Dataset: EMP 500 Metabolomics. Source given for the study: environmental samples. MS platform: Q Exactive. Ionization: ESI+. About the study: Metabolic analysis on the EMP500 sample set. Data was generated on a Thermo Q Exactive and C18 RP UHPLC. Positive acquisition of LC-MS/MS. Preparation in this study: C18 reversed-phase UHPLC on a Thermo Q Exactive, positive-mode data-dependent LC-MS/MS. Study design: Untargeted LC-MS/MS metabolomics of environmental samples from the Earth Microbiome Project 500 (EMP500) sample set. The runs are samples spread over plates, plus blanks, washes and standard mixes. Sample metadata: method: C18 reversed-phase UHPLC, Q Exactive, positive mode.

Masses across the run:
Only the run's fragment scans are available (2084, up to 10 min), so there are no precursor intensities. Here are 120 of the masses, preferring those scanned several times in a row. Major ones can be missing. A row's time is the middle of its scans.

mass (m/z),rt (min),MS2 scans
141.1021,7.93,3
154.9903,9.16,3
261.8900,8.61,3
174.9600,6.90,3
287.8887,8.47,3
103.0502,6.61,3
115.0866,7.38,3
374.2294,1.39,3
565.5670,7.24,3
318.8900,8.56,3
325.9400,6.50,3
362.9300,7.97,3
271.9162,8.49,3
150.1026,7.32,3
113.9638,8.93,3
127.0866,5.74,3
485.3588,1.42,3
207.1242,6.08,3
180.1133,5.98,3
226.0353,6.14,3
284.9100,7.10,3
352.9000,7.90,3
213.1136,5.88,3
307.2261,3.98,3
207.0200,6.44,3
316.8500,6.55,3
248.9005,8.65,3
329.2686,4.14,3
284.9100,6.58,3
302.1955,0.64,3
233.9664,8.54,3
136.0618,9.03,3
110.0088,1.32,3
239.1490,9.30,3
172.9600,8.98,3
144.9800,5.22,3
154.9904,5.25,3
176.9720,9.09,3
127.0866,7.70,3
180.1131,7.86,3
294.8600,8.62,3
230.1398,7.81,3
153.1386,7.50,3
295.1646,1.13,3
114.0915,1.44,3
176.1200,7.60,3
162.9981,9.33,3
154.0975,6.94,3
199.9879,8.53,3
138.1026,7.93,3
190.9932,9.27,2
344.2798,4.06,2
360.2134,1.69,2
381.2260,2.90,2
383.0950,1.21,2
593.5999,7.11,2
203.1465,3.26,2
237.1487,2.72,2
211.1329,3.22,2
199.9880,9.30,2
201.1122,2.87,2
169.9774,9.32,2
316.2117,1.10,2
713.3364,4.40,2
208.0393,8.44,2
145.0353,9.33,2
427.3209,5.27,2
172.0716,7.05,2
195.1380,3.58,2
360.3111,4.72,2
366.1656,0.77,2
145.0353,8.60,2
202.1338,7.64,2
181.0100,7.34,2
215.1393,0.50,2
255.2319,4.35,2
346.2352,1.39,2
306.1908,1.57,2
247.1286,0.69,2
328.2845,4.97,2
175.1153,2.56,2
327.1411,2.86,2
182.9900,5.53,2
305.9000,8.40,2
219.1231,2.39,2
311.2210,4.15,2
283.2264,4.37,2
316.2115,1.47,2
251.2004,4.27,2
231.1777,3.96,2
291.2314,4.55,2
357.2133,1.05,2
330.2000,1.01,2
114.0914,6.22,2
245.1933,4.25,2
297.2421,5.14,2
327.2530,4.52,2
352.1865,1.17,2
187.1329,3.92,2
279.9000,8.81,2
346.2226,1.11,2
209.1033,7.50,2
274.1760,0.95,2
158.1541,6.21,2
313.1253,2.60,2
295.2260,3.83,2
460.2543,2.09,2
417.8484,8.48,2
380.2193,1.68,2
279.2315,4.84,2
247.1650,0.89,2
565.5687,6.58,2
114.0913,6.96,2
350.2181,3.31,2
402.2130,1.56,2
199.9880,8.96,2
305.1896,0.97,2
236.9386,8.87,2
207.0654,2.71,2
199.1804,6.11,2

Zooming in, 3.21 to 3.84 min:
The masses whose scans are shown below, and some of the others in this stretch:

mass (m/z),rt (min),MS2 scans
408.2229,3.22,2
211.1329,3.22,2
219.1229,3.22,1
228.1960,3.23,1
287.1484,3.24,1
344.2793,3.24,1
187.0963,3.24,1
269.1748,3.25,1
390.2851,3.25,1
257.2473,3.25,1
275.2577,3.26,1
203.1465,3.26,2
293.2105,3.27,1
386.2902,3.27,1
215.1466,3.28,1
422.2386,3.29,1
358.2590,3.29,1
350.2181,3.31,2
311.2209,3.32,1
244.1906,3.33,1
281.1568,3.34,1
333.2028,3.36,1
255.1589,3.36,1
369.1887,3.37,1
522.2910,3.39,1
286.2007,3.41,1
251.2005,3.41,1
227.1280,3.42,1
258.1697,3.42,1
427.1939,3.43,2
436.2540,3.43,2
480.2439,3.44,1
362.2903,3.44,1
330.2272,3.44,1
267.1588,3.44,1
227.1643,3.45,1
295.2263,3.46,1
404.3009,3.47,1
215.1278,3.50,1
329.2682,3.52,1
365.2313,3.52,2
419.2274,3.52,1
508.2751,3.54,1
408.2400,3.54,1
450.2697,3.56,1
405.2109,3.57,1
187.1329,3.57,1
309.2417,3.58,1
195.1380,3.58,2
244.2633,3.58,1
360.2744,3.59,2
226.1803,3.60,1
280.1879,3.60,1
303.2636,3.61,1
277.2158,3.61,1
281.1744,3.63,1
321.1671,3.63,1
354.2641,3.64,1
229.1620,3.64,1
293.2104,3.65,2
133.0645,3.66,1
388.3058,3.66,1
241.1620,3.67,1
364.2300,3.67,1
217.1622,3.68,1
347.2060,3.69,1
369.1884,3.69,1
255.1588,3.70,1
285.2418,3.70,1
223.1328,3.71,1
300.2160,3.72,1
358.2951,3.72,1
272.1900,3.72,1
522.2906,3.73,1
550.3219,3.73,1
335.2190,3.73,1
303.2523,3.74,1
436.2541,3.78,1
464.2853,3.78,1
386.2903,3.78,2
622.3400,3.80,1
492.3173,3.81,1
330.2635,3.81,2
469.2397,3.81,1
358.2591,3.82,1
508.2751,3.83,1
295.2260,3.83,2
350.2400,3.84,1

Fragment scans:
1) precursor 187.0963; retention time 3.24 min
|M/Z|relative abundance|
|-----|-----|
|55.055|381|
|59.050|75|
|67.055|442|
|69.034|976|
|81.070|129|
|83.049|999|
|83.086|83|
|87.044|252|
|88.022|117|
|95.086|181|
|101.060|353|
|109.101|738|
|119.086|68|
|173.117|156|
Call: The ion is C9H15O4+. (p = 1.00).
Peaks: 55.055 C4H7+; 59.050 C3H7O+; 67.055 C5H7+; 69.034 C4H5O+; 81.070 C6H9+; 83.049 C5H7O+; 83.086 C6H11+; 87.044 C4H7O2+; 95.086 C7H11+; 101.060 C5H9O2+; 109.101 C8H13+

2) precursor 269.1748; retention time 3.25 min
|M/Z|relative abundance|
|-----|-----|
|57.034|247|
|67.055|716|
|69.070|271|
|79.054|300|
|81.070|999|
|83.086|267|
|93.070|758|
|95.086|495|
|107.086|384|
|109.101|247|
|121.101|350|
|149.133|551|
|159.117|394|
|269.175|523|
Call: The ion is C15H25O4+. (p = 1.00).
Peaks: 57.034 C3H5O+; 67.055 C5H7+; 69.070 C5H9+; 79.054 C6H7+; 81.070 C6H9+; 83.086 C6H11+; 93.070 C7H9+; 95.086 C7H11+; 107.086 C8H11+; 109.101 C8H13+; 121.101 C9H13+; 149.133 C11H17+; 159.117 C12H15+; 269.175 C15H25O4+ precursor

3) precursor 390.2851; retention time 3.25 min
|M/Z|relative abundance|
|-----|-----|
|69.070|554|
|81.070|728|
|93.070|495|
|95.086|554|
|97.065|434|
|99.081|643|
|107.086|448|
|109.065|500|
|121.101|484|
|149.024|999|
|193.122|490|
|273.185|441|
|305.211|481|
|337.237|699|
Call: The ion is C20H40NO6+. Another ion of the same compound would help confirm this. (p = 0.94).
Peaks: 69.070 C5H9+; 81.070 C6H9+; 93.070 C7H9+; 95.086 C7H11+; 97.065 C6H9O+; 99.081 C6H11O+; 107.086 C8H11+; 109.065 C7H9O+; 121.101 C9H13+; 149.024 C8H5O3+; 193.122 C12H17O2+; 273.185 C18H25O2+; 305.211 C19H29O3+; 337.237 C20H33O4+

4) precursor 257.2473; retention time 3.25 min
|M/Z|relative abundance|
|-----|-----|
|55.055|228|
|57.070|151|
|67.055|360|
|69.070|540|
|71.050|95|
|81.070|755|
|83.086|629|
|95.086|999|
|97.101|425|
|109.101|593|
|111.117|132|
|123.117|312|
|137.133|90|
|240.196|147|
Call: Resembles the [M+H]+ spectrum of FA 16:1 (m/z 255.2319); the precursor differs by +H2. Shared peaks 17, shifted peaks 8. Likely C16H32O2, observed as [M+H]+. Most simply two more hydrogens (a reduced form), position undetermined. The link is tentative.
Peaks: 55.055 C4H7+; 57.070 C4H9+; 67.055 C5H7+; 69.070 C5H9+; 71.050 C4H7O+; 81.070 C6H9+; 83.086 C6H11+; 95.086 C7H11+; 97.101 C7H13+; 109.101 C8H13+; 111.117 C8H15+; 123.117 C9H15+; 137.133 C10H17+

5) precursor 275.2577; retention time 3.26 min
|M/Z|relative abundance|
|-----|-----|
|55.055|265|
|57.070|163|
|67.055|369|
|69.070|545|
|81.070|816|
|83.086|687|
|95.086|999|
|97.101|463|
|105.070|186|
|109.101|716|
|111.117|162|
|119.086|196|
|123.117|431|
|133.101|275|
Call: Ion C16H35O3+, likely [M+H]+ of C16H34O3; structure open. (p = 0.94).
Peaks: 55.055 C4H7+; 57.070 C4H9+; 67.055 C5H7+; 69.070 C5H9+; 81.070 C6H9+; 83.086 C6H11+; 95.086 C7H11+; 97.101 C7H13+; 109.101 C8H13+; 111.117 C8H15+; 123.117 C9H15+

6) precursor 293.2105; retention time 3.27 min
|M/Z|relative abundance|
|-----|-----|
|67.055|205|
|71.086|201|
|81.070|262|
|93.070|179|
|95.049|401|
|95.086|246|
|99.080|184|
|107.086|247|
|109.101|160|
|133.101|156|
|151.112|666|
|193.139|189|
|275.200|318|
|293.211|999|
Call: The ion is C18H29O3+. (p = 1.00).
Peaks: 67.055 C5H7+; 71.086 C5H11+; 81.070 C6H9+; 93.070 C7H9+; 95.049 C6H7O+; 95.086 C7H11+; 99.080 C6H11O+; 107.086 C8H11+; 109.101 C8H13+; 133.101 C10H13+; 151.112 C10H15O+; 275.200 C18H27O2+; 293.211 C18H29O3+ precursor

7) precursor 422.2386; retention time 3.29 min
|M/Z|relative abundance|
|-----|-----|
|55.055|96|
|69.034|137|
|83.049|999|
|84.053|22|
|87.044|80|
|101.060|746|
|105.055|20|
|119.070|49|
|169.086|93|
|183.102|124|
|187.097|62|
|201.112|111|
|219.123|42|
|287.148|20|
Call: Ion C19H36NO9+, likely [M+NH4]+ of C19H32O9; structure open. (p = 0.97).
Peaks: 55.055 C4H7+; 69.034 C4H5O+; 83.049 C5H7O+; 87.044 C4H7O2+; 101.060 C5H9O2+; 119.070 C5H11O3+; 169.086 C9H13O3+; 183.102 C10H15O3+; 187.097 C9H15O4+; 201.112 C10H17O4+; 219.123 C10H19O5+

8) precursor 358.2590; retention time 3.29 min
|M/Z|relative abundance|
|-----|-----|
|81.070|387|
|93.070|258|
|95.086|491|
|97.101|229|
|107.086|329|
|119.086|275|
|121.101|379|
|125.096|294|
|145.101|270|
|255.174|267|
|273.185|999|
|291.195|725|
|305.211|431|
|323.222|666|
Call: Ion C19H36NO5+, likely [M+NH4]+ of C19H32O5; structure open. (p = 0.99).
Peaks: 81.070 C6H9+; 93.070 C7H9+; 95.086 C7H11+; 97.101 C7H13+; 107.086 C8H11+; 119.086 C9H11+; 121.101 C9H13+; 125.096 C8H13O+; 145.101 C11H13+; 255.174 C18H23O+; 273.185 C18H25O2+; 291.195 C18H27O3+; 305.211 C19H29O3+; 323.222 C19H31O4+

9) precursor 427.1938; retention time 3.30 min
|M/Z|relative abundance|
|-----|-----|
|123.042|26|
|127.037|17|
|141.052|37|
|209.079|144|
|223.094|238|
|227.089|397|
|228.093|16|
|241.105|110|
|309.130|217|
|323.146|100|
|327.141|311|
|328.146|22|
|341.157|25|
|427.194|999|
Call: Ion C19H32NaO9+, likely [M+Na]+ of C19H32O9; structure open. (p = 0.95).
Peaks: 123.042 C5H8NaO2+; 127.037 C4H8NaO3+; 141.052 C5H10NaO3+; 209.079 C9H14NaO4+; 223.094 C10H16NaO4+; 227.089 C9H16NaO5+; 241.105 C10H18NaO5+; 309.130 C14H22NaO6+; 323.146 C15H24NaO6+; 327.141 C14H24NaO7+; 341.157 C15H26NaO7+; 427.194 C19H32NaO9+ precursor

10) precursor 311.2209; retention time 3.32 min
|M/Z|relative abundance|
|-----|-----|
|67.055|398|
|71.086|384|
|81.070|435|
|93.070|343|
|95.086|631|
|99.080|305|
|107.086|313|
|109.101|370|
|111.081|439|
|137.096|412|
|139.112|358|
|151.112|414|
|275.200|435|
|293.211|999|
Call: The ion is C18H31O4+. (p = 1.00).
Peaks: 67.055 C5H7+; 71.086 C5H11+; 81.070 C6H9+; 93.070 C7H9+; 95.086 C7H11+; 99.080 C6H11O+; 107.086 C8H11+; 109.101 C8H13+; 111.081 C7H11O+; 137.096 C9H13O+; 139.112 C9H15O+; 151.112 C10H15O+; 275.200 C18H27O2+; 293.211 C18H29O3+

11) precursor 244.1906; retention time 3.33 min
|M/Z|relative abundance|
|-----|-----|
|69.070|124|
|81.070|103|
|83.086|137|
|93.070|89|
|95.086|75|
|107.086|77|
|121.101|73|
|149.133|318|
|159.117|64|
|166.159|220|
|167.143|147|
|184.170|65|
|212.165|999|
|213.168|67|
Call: Ion C13H26NO3+, likely [M+H]+ of C13H25NO3; structure open. (p = 0.98).
Peaks: 69.070 C5H9+; 81.070 C6H9+; 83.086 C6H11+; 93.070 C7H9+; 95.086 C7H11+; 107.086 C8H11+; 121.101 C9H13+; 149.133 C11H17+; 159.117 C12H15+; 166.159 C11H20N+; 167.143 C11H19O+; 184.170 C11H22NO+; 212.165 C12H22NO2+

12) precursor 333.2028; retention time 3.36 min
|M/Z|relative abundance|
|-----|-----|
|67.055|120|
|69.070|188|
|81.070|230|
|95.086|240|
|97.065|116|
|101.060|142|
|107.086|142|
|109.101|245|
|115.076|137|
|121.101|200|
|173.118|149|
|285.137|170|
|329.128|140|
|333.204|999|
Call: The ion is C18H30NaO4+. Another ion of the same compound would help confirm this. (p = 0.91).
Peaks: 67.055 C5H7+; 69.070 C5H9+; 81.070 C6H9+; 95.086 C7H11+; 97.065 C6H9O+; 101.060 C5H9O2+; 107.086 C8H11+; 109.101 C8H13+; 115.076 C6H11O2+; 121.101 C9H13+; 173.118 C9H17O3+; 333.204 C18H30NaO4+ precursor

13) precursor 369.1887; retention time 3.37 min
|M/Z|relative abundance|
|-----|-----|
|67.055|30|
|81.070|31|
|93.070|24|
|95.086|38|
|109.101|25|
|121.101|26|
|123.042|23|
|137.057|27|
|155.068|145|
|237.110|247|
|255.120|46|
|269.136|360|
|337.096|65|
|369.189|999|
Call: Ion C17H30NaO7+, likely [M+Na]+ of C17H30O7; structure open. (p = 0.95).
Peaks: 67.055 C5H7+; 81.070 C6H9+; 93.070 C7H9+; 95.086 C7H11+; 109.101 C8H13+; 121.101 C9H13+; 123.042 C5H8NaO2+; 137.057 C6H10NaO2+; 155.068 C6H12NaO3+; 237.110 C11H18NaO4+; 255.120 C11H20NaO5+; 269.136 C12H22NaO5+; 369.189 C17H30NaO7+ precursor

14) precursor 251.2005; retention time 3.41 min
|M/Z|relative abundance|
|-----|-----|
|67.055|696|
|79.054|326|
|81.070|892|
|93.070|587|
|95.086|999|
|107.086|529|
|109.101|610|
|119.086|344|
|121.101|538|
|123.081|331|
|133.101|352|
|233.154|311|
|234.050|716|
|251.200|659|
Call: The ion is C16H27O2+. (p = 1.00).
Peaks: 67.055 C5H7+; 79.054 C6H7+; 81.070 C6H9+; 93.070 C7H9+; 95.086 C7H11+; 107.086 C8H11+; 109.101 C8H13+; 119.086 C9H11+; 121.101 C9H13+; 123.081 C8H11O+; 133.101 C10H13+; 251.200 C16H27O2+ precursor

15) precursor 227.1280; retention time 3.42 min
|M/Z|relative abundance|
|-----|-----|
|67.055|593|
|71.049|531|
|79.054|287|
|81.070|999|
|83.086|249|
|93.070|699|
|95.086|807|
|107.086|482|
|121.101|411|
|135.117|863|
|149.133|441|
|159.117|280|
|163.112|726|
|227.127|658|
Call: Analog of Dodecanedioic acid (O=C(O)CCCCCCCCCCC(=O)O); mass difference -4.0313, -H4. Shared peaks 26, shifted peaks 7. Ion C12H19O4+, neutral C12H18O4. Suggests four fewer hydrogens (two more double bonds or rings). The link is tentative.
Peaks: 67.055 C5H7+; 71.049 C4H7O+; 79.054 C6H7+; 81.070 C6H9+; 83.086 C6H11+; 93.070 C7H9+; 95.086 C7H11+; 107.086 C8H11+; 121.101 C9H13+; 135.117 C10H15+; 149.133 C11H17+; 163.112 C11H15O+; 227.127 C12H19O4+ precursor

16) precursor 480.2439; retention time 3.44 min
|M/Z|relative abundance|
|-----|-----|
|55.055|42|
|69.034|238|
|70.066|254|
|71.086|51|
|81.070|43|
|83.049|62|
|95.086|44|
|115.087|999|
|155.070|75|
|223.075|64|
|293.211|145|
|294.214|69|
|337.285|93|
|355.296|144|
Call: The ion is C21H38NO11+. A better scan would help confirm this. Much of the strong signal is not assigned to this ion.

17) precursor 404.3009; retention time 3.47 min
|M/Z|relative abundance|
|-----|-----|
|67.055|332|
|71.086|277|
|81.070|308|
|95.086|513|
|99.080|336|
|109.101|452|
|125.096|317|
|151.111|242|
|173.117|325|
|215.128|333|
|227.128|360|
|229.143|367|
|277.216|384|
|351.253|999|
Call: Ion C21H42NO6+, likely [M+NH4]+ of C21H38O6; structure open. (p = 0.91).
Peaks: 67.055 C5H7+; 71.086 C5H11+; 81.070 C6H9+; 95.086 C7H11+; 99.080 C6H11O+; 109.101 C8H13+; 125.096 C8H13O+; 151.111 C10H15O+; 173.117 C9H17O3+; 215.128 C11H19O4+; 229.143 C12H21O4+; 277.216 C18H29O2+; 351.253 C21H35O4+

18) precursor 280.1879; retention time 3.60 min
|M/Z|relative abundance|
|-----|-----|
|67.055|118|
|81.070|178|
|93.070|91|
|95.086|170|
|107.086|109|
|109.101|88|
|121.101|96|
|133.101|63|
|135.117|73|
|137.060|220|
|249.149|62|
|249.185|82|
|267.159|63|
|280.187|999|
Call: Best ion formula, uncertain: C14H27NNaO3+. Another ion of the same compound would help confirm this. (p = 0.87).
Peaks: 67.055 C5H7+; 81.070 C6H9+; 93.070 C7H9+; 95.086 C7H11+; 107.086 C8H11+; 109.101 C8H13+; 121.101 C9H13+; 133.101 C10H13+; 135.117 C10H15+; 137.060 C8H9O2+; 280.187 C14H27NNaO3+ precursor

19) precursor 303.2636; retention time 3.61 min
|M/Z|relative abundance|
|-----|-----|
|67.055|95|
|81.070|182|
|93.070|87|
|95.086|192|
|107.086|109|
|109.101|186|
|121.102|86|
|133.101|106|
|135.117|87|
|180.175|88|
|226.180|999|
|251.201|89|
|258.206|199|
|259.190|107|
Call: Best ion formula, uncertain: C16H35N2O3+. (p = 0.54).
Peaks: 67.055 C5H7+; 81.070 C6H9+; 93.070 C7H9+; 95.086 C7H11+; 107.086 C8H11+; 109.101 C8H13+; 121.102 C9H13+; 133.101 C10H13+; 135.117 C10H15+; 226.180 C13H24NO2+; 258.206 C14H28NO3+
Possible structures for C16H31NO3 [M+NH4]+ (probability): Gly-C14:0, CCCCCCCCCCCCCC(=O)NCC(=O)O (0.09); CC(C)NC(=O)CCCCCCCCCCCC(=O)O (in silico) (0.03); something else (0.88)

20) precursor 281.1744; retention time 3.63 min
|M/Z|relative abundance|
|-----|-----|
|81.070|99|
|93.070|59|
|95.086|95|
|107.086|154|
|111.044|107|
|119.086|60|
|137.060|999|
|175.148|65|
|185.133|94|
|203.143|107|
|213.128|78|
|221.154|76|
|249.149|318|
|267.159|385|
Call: Ion C16H25O4+, likely [M+H]+ of C16H24O4; structure open. (p = 0.85).
Peaks: 81.070 C6H9+; 93.070 C7H9+; 95.086 C7H11+; 107.086 C8H11+; 111.044 C6H7O2+; 119.086 C9H11+; 137.060 C8H9O2+; 175.148 C13H19+; 185.133 C14H17+; 203.143 C14H19O+; 213.128 C15H17O+; 221.154 C14H21O2+; 249.149 C15H21O3+; 267.159 C15H23O4+

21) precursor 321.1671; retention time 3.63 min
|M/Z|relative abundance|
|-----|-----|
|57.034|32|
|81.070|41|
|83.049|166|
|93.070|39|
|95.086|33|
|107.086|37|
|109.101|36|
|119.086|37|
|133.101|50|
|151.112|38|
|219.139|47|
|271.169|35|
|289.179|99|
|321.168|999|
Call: Ion C16H26NaO5+, likely [M+Na]+ of C16H26O5; structure open. A better scan would help confirm this. (p = 0.84).
Peaks: 57.034 C3H5O+; 81.070 C6H9+; 83.049 C5H7O+; 93.070 C7H9+; 95.086 C7H11+; 107.086 C8H11+; 109.101 C8H13+; 119.086 C9H11+; 133.101 C10H13+; 151.112 C10H15O+; 219.139 C14H19O2+; 321.168 C16H26NaO5+ precursor
Possible structures for C16H26O5 [M+Na]+ (probability): CC1CCC2C(C)C(O)OC3OC4(C)CCC1C32COO4 (0.08); Artemether, COC1OC2OC3(C)CCC4C(C)CCC(C1C)C24OO3 (0.05); something else (0.87)

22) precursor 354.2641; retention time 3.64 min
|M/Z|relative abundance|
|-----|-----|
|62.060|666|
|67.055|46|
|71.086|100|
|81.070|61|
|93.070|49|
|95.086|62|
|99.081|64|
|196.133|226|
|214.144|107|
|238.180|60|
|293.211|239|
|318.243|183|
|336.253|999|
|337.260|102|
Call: A weak lead: NAE 18:3;O2, C20H35NO4, [M+H]+. (p = 0.79).
Peaks: 62.060 C2H8NO+; 67.055 C5H7+; 71.086 C5H11+; 81.070 C6H9+; 93.070 C7H9+; 95.086 C7H11+; 99.081 C6H11O+; 196.133 C11H18NO2+; 214.144 C11H20NO3+; 238.180 C14H24NO2+; 293.211 C18H29O3+; 318.243 C20H32NO2+; 336.253 C20H34NO3+; 337.260 C20H35NO3+•

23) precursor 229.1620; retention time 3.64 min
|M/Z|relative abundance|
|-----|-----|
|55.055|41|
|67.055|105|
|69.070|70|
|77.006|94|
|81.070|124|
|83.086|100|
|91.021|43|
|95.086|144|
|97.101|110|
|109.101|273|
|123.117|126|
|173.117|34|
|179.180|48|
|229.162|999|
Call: Ion C13H25OS+, likely [M+H]+ of C13H24OS; structure open. (p = 0.88).
Peaks: 55.055 C4H7+; 67.055 C5H7+; 69.070 C5H9+; 77.006 C2H5OS+; 81.070 C6H9+; 83.086 C6H11+; 91.021 C3H7OS+; 95.086 C7H11+; 97.101 C7H13+; 109.101 C8H13+; 123.117 C9H15+; 179.180 C13H23+; 229.162 C13H25OS+ precursor

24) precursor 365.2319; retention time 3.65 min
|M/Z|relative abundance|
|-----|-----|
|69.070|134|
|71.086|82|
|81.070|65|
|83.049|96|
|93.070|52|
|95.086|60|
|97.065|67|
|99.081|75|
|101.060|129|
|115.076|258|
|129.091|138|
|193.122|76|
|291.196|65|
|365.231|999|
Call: The ion is C21H33O5+. A better scan would help confirm this. (p = 0.94).
Peaks: 69.070 C5H9+; 71.086 C5H11+; 81.070 C6H9+; 83.049 C5H7O+; 93.070 C7H9+; 95.086 C7H11+; 97.065 C6H9O+; 99.081 C6H11O+; 101.060 C5H9O2+; 115.076 C6H11O2+; 129.091 C7H13O2+; 193.122 C12H17O2+; 291.196 C18H27O3+; 365.231 C21H33O5+ precursor

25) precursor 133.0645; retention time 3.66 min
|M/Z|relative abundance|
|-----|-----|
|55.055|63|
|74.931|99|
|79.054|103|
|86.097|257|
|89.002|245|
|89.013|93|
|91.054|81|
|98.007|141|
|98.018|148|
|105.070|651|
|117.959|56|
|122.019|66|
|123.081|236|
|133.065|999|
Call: Precursor loses CO to 105.070, C2H2O to 91.054. Small ions: 105.070 C8H9+, 91.054 C7H7+, 86.097 C5H12N+, 79.054 C6H7+, 55.055 C4H7+. Often a marker: 86.097 (leucine or isoleucine immonium); isomers are possible. No formula scored well. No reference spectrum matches.

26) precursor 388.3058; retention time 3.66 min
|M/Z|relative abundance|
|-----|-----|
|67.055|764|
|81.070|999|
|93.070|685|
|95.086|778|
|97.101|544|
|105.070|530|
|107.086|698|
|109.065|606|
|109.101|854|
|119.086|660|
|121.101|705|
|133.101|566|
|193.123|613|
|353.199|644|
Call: Best ion formula, uncertain: C21H42NO5+. (p = 0.61).
Peaks: 67.055 C5H7+; 81.070 C6H9+; 93.070 C7H9+; 95.086 C7H11+; 97.101 C7H13+; 105.070 C8H9+; 107.086 C8H11+; 109.065 C7H9O+; 109.101 C8H13+; 119.086 C9H11+; 121.101 C9H13+; 133.101 C10H13+; 193.123 C12H17O2+

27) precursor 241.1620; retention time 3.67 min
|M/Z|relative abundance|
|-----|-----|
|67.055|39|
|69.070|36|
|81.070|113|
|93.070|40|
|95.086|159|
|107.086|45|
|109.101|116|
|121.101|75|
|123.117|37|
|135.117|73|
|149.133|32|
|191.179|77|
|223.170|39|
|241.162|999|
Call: Ion C14H25OS+, likely [M+H]+ of C14H24OS; structure open. (p = 0.86).
Peaks: 67.055 C5H7+; 69.070 C5H9+; 81.070 C6H9+; 93.070 C7H9+; 95.086 C7H11+; 107.086 C8H11+; 109.101 C8H13+; 121.101 C9H13+; 123.117 C9H15+; 135.117 C10H15+; 149.133 C11H17+; 191.179 C14H23+; 241.162 C14H25OS+ precursor

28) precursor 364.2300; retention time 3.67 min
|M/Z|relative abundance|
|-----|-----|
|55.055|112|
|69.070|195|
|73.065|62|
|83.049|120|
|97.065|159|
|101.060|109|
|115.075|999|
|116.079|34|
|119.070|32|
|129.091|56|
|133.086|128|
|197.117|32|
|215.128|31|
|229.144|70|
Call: Small ions: 69.070 C5H9+, 55.055 C4H7+. Ranked ion formulas (unconfirmed): C21H34NO2S+, score 0.14. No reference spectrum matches.

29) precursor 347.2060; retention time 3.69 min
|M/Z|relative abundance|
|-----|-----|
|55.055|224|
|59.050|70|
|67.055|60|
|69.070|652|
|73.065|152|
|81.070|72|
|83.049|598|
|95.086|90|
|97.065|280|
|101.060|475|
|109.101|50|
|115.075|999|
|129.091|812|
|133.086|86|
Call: Ion C17H31O7+, likely [M+H]+ of C17H30O7; structure open. (p = 0.95).
Peaks: 55.055 C4H7+; 59.050 C3H7O+; 67.055 C5H7+; 69.070 C5H9+; 73.065 C4H9O+; 81.070 C6H9+; 83.049 C5H7O+; 95.086 C7H11+; 97.065 C6H9O+; 101.060 C5H9O2+; 109.101 C8H13+; 115.075 C6H11O2+; 129.091 C7H13O2+; 133.086 C6H13O3+

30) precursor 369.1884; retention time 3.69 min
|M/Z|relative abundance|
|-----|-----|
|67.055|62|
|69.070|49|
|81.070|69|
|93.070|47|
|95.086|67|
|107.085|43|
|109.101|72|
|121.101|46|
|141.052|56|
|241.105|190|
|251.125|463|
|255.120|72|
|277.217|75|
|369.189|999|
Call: Appears at about the same time as scan 29, and the two masses fit one molecule, C17H30O7, as [M+H]+ there and [M+Na]+ here. That would make the ion C17H30NaO7+.
Peaks: 67.055 C5H7+; 69.070 C5H9+; 81.070 C6H9+; 93.070 C7H9+; 95.086 C7H11+; 107.085 C8H11+; 109.101 C8H13+; 121.101 C9H13+; 141.052 C5H10NaO3+; 241.105 C10H18NaO5+; 251.125 C12H20NaO4+; 255.120 C11H20NaO5+; 369.189 C17H30NaO7+ precursor

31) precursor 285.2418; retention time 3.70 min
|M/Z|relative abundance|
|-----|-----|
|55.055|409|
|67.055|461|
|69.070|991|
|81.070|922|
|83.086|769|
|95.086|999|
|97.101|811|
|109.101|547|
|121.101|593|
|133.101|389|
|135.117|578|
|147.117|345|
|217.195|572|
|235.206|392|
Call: The ion is C17H33O3+. (p = 1.00).
Peaks: 55.055 C4H7+; 67.055 C5H7+; 69.070 C5H9+; 81.070 C6H9+; 83.086 C6H11+; 95.086 C7H11+; 97.101 C7H13+; 109.101 C8H13+; 121.101 C9H13+; 133.101 C10H13+; 135.117 C10H15+; 147.117 C11H15+; 217.195 C16H25+; 235.206 C16H27O+

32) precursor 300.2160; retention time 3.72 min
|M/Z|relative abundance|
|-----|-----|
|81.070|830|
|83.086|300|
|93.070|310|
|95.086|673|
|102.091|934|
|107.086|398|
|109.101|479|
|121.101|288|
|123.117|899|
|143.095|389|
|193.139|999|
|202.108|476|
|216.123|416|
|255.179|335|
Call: Best ion formula, uncertain: C16H30NO4+. A better scan would help confirm this. (p = 0.72).
Peaks: 81.070 C6H9+; 83.086 C6H11+; 93.070 C7H9+; 95.086 C7H11+; 102.091 C5H12NO+; 107.086 C8H11+; 109.101 C8H13+; 121.101 C9H13+; 123.117 C9H15+; 202.108 C9H16NO4+; 216.123 C10H18NO4+

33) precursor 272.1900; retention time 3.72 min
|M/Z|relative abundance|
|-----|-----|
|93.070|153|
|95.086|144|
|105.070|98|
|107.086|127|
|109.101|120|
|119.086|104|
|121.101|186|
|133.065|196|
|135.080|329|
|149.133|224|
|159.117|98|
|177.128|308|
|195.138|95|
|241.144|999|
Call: Small ions: 149.133 C11H17+, 121.101 C9H13+, 109.101 C8H13+, 107.086 C8H11+, 95.086 C7H11+, 93.070 C7H9+. No formula scored well. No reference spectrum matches.

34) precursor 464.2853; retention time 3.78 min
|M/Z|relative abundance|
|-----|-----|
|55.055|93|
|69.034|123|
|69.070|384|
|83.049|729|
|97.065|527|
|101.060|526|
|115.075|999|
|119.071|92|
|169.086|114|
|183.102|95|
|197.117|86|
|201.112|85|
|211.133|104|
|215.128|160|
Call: [M+NH4]+ of C22H38O9; a weak lead is CCCCC(O)CC(=O)OC(CCC)CC(=O)OC(CC)CC(=O)OC(C)CC(=O)O or something close to it. (p = 0.51).
Peaks: 55.055 C4H7+; 69.034 C4H5O+; 69.070 C5H9+; 83.049 C5H7O+; 97.065 C6H9O+; 101.060 C5H9O2+; 115.075 C6H11O2+; 119.071 C5H11O3+; 169.086 C9H13O3+; 183.102 C10H15O3+; 197.117 C11H17O3+; 201.112 C10H17O4+; 211.133 C12H19O3+; 215.128 C11H19O4+

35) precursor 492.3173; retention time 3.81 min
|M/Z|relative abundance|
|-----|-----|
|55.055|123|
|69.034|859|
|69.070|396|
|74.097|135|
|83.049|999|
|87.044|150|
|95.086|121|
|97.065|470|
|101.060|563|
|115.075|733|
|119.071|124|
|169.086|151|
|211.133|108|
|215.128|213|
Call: Ion C24H46NO9+, likely [M+NH4]+ of C24H42O9; structure open. (p = 0.90).
Peaks: 55.055 C4H7+; 69.034 C4H5O+; 69.070 C5H9+; 83.049 C5H7O+; 87.044 C4H7O2+; 95.086 C7H11+; 97.065 C6H9O+; 101.060 C5H9O2+; 115.075 C6H11O2+; 119.071 C5H11O3+; 169.086 C9H13O3+; 211.133 C12H19O3+; 215.128 C11H19O4+

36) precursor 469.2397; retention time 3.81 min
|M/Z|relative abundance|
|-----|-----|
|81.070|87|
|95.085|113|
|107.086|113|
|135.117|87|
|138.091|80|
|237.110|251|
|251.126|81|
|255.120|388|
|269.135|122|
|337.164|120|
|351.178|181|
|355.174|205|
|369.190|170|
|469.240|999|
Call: Elutes with scan 34, and together they fit one molecule, C22H38O9, as [M+NH4]+ there and [M+Na]+ here. So this ion is probably C22H38NaO9+.
Peaks: 81.070 C6H9+; 95.085 C7H11+; 107.086 C8H11+; 135.117 C10H15+; 237.110 C11H18NaO4+; 251.126 C12H20NaO4+; 255.120 C11H20NaO5+; 269.135 C12H22NaO5+; 337.164 C16H26NaO6+; 351.178 C17H28NaO6+; 469.240 C22H38NaO9+ precursor

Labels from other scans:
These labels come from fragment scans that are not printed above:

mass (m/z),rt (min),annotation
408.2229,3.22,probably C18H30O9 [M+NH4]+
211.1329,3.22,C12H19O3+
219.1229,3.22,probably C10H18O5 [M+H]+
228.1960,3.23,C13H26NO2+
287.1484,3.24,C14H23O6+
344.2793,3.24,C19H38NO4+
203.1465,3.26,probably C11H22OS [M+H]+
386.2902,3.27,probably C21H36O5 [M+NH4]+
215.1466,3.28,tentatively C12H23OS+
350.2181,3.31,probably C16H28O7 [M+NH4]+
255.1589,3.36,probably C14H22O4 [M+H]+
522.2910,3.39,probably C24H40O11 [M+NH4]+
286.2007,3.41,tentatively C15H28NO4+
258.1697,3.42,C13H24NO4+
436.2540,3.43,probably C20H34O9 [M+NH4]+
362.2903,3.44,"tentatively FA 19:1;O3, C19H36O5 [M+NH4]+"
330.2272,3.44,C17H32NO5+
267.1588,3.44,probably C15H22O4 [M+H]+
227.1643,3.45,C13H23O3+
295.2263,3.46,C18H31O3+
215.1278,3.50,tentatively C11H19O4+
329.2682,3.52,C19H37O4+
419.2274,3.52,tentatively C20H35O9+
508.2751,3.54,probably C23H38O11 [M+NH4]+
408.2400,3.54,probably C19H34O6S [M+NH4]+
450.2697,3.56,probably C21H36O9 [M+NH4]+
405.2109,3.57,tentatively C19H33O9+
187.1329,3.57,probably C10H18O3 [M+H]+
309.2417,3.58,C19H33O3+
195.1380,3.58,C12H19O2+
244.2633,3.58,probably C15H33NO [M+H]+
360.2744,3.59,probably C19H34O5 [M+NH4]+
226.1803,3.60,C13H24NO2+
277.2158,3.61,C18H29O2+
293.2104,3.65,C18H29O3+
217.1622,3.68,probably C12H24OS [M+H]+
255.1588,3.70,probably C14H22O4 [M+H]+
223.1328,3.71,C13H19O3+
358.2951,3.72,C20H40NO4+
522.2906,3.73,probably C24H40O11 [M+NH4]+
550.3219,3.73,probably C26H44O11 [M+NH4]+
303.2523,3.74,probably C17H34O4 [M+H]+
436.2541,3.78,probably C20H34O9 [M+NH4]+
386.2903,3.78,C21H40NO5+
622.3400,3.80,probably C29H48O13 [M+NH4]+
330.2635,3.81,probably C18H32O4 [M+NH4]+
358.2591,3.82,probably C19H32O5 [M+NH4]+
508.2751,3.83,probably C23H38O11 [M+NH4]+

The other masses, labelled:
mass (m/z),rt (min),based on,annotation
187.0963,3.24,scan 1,C9H15O4+
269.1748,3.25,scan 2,C15H25O4+
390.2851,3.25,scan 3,probably C20H40NO6+
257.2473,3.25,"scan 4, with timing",probably [M+H-H2O]+ of the molecule that gives 275.2577 (C16H34O3)
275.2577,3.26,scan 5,probably C16H34O3 [M+H]+
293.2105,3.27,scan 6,C18H29O3+
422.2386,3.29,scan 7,probably C19H32O9 [M+NH4]+
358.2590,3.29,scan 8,probably C19H32O5 [M+NH4]+
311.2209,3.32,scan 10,C18H31O4+
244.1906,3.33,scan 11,probably C13H25NO3 [M+H]+
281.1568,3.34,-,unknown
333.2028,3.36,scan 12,probably C18H30NaO4+
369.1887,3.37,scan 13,probably C17H30O7 [M+Na]+
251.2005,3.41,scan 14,C16H27O2+
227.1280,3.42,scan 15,C12H19O4+
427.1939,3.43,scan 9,probably C19H32O9 [M+Na]+
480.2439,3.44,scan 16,probably C21H38NO11+ (the spectrum may be mixed)
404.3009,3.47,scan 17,probably C21H38O6 [M+NH4]+
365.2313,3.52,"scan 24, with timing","probably C21H33O5+, though it may just be [M+Na]+ of the molecule that gives 360.2744 (C19H34O5)"
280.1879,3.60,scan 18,tentatively C14H27NNaO3+
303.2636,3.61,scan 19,tentatively C16H35N2O3+
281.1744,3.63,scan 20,probably C16H24O4 [M+H]+
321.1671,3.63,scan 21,probably C16H26O5 [M+Na]+
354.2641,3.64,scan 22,"tentatively NAE 18:3;O2, C20H35NO4 [M+H]+"
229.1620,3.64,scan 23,probably C13H24OS [M+H]+
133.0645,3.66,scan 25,unknown
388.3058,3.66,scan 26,tentatively C21H42NO5+
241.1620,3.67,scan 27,probably C14H24OS [M+H]+
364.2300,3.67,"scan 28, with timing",probably [M+NH4]+ of the molecule that gives 347.2060 (C17H30O7)
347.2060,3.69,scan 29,probably C17H30O7 [M+H]+
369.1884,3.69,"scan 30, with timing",probably [M+Na]+ of the molecule that gives 347.2060 (C17H30O7)
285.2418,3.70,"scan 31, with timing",probably [M+H-H2O]+ of the molecule that gives 303.2523 (C17H34O4)
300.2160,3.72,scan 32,tentatively C16H30NO4+
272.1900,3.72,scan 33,unknown
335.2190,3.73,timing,probably [M+Na]+ of the molecule that gives 330.2635 (C18H32O4)
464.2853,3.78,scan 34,"tentatively CCCCC(O)CC(=O)OC(CCC)CC(=O)OC(CC)CC(=O)OC(C)CC(=O)O or an isomer, C22H38O9 [M+NH4]+"
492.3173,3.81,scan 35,probably C24H42O9 [M+NH4]+
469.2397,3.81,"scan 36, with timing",probably [M+Na]+ of the molecule that gives 464.2853 (C22H38O9)
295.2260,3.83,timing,probably [M+H-H2O]+ of the molecule that gives 330.2635 (C18H32O4)
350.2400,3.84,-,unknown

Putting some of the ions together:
- At 3.26 min, 2 masses probably come from one molecule, C16H34O3: 275.2577 [M+H]+ and 257.2473 [M+H-H2O]+.
- At 3.69 min, 3 masses probably come from one molecule, C17H30O7: 347.2060 [M+H]+, 369.1884 [M+Na]+ and 364.2300 [M+NH4]+.
- At 3.74 min, 2 masses probably come from one molecule, C17H34O4: 303.2523 [M+H]+ and 285.2418 [M+H-H2O]+.
- At 3.78 min, 2 masses probably come from one molecule, tentatively CCCCC(O)CC(=O)OC(CCC)CC(=O)OC(CC)CC(=O)OC(C)CC(=O)O or an isomer (C22H38O9): 464.2853 [M+NH4]+ and 469.2397 [M+Na]+.
- At 3.81 min, 3 masses probably come from one molecule, C18H32O4: 330.2635 [M+NH4]+, 335.2190 [M+Na]+ and 295.2260 [M+H-H2O]+.